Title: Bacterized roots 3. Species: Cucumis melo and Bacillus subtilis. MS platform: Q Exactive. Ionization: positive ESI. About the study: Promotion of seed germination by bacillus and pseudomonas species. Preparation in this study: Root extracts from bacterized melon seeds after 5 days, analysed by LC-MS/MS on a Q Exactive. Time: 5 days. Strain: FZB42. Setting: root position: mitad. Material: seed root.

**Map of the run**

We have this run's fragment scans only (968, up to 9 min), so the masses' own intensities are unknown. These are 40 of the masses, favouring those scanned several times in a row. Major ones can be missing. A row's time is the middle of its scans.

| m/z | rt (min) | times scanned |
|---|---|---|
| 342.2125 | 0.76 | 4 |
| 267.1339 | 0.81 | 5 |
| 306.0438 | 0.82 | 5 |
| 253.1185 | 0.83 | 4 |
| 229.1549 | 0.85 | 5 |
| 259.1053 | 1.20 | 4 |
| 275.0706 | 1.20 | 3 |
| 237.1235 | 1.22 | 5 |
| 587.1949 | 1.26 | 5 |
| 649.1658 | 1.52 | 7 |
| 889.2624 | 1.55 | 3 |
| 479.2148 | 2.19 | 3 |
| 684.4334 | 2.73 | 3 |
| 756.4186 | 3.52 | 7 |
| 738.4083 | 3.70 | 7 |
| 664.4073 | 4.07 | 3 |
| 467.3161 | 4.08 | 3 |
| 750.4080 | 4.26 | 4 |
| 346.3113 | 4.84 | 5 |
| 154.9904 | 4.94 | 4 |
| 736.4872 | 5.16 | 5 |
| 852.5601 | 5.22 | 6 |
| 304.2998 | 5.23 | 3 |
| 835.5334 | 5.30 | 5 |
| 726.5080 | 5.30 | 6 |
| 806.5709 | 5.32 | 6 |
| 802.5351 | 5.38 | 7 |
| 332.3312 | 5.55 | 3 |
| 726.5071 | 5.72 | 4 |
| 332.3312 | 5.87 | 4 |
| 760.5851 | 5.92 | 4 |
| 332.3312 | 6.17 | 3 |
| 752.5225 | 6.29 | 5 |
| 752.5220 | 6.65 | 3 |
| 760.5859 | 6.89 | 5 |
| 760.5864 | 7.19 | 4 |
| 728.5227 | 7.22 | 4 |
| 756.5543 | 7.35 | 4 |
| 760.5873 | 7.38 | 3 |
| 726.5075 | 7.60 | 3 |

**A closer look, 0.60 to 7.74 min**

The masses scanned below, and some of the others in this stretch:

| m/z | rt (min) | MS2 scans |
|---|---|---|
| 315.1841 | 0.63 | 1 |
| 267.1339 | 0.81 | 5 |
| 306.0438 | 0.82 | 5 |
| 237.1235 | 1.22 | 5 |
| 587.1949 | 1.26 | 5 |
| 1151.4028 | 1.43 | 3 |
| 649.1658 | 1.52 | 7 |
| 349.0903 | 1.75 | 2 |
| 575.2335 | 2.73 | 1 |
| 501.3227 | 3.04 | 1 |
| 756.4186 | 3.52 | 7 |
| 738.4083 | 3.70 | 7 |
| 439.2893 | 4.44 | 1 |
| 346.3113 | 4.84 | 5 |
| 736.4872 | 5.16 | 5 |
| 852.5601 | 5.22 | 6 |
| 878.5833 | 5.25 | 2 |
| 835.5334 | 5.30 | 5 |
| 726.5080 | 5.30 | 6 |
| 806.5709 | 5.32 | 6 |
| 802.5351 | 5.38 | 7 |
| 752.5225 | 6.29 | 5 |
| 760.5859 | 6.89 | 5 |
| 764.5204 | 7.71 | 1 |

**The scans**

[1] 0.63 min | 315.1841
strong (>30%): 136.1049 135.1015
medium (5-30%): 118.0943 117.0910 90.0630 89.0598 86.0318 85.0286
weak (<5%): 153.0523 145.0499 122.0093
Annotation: Likely formula C12H24O8 ([M+NH4]+, ion C12H28NO8+). What was isolated is the M+1 isotope of that ion. (p = 0.86)

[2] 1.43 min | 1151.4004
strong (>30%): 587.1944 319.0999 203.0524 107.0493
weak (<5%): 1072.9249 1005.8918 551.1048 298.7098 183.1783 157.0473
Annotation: Ion formula C48H72NaO30+; adduct and structure open. (p = 0.95).
Fragment ions: 107.0493 C7H7O+ | 203.0524 C6H12NaO6+ | 319.0999 C11H20NaO9+

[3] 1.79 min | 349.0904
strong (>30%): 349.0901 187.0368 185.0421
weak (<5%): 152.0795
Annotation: [M+Na]+ of C15H18O8; a weak lead is O=C(O)C=Cc1ccc(OC2OC(CO)C(O)C(O)C2O)cc1 or something close to it. (p = 0.57).
Candidates for C15H18O8 [M+Na]+, with the chance of each: 0.26 O=C(O)C=Cc1ccc(OC2OC(CO)C(O)C(O)C2O)cc1 | 0.10 Coumaroyl Hexoside, O=C(C=Cc1ccc(O)cc1)OC1OC(CO)C(O)C(O)C1O | 0.06 O=C(O)C=Cc1ccccc1OC1OC(CO)C(O)C(O)C1O | 0.04 O=C(C=Cc1ccccc1O)OC1OC(CO)C(O)C(O)C1O | 0.54 not listed
Fragment ions: 185.0421 C6H10NaO5+ loss of C9H8O3 | 187.0368 C9H8NaO3+ loss of C6H10O5 | 349.0901 C15H18NaO8+ precursor

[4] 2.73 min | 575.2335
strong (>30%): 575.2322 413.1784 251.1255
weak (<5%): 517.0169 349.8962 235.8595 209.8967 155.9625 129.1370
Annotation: Ion formula probably C24H40NaO14+. A better scan would help confirm this. (p = 0.74).
Fragment ions: 251.1255 C12H20NaO4+ | 413.1784 C18H30NaO9+ loss of C6H10O5 | 575.2322 C24H40NaO14+ precursor

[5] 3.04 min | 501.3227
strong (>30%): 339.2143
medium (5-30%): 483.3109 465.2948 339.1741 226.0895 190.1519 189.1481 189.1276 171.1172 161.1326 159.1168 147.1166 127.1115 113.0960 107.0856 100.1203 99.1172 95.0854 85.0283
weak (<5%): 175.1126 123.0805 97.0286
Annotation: Ion formula C30H45O6+; adduct and structure open. A better scan would help confirm this.

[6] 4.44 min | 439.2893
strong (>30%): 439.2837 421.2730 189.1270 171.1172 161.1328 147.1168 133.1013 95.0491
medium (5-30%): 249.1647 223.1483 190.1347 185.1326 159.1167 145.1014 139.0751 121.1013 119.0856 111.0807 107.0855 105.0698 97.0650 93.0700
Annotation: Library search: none. Ranked ion formulas (unconfirmed): C21H43O9+ 0.10. By mass alone: 171.1172 C13H15+, 161.1328 C12H17+, 159.1167 C12H15+, 147.1168 C11H15+, 145.1014 C11H13+, 133.1013 C10H13+, 121.1013 C9H13+, 119.0856 C9H11+, 111.0807 C7H11O+, 107.0855 C8H11+, 105.0698 C8H9+, 97.0650 C6H9O+, 95.0491 C6H7O+, 93.0700 C7H9+.

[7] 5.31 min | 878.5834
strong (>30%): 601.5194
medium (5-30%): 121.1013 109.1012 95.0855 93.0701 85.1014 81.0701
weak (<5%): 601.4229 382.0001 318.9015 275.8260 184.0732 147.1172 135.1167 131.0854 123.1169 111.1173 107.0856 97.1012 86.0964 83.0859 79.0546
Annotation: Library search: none. No formula scored well. By mass alone: 121.1013 C9H13+, 109.1012 C8H13+, 95.0855 C7H11+, 93.0701 C7H9+, 85.1014 C6H13+, 81.0701 C6H9+.

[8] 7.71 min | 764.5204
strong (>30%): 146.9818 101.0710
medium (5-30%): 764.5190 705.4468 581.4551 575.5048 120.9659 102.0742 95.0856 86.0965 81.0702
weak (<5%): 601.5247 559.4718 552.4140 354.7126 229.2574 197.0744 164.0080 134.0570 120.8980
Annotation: Ion formula probably C41H76NNaO8P+. Much of the strong signal is not assigned to this ion.

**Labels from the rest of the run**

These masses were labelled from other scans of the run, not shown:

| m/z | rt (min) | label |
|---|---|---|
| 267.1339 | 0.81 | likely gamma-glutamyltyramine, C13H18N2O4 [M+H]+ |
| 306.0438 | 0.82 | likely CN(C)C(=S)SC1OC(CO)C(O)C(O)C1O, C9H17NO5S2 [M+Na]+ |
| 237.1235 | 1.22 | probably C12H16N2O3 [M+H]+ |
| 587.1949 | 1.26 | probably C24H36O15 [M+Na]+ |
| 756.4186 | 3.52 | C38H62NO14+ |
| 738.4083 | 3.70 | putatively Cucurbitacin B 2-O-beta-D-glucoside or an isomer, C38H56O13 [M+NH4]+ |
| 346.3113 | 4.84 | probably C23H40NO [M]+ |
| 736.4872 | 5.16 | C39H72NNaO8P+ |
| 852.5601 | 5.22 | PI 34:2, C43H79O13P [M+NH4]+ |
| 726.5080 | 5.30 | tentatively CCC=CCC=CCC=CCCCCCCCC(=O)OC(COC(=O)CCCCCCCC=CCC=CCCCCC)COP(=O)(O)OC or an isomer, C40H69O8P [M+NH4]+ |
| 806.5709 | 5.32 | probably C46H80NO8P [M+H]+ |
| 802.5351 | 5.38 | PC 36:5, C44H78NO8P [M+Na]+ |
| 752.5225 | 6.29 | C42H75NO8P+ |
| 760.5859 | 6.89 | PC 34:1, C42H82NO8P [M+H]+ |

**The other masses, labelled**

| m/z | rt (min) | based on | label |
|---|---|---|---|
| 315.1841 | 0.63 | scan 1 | perhaps an isotope peak of C12H28NO8+ |
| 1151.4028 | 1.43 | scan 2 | C48H72NaO30+ |
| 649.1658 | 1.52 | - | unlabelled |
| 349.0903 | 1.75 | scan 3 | tentatively O=C(O)C=Cc1ccc(OC2OC(CO)C(O)C(O)C2O)cc1 or an isomer, C15H18O8 [M+Na]+ |
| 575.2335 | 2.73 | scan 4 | tentatively C24H40NaO14+ |
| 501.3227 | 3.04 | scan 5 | probably C30H45O6+ |
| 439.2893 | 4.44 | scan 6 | unlabelled |
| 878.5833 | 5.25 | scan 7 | unlabelled |
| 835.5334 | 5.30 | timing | probably [M+H]+ of the molecule that gives 852.5601 (PI 34:2) |
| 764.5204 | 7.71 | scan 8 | tentatively C41H76NNaO8P+ (the spectrum may be mixed) |

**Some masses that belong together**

- At 5.22 min, 2 masses probably come from one molecule, PI 34:2 (C43H79O13P): 852.5601 [M+NH4]+ and 835.5334 [M+H]+.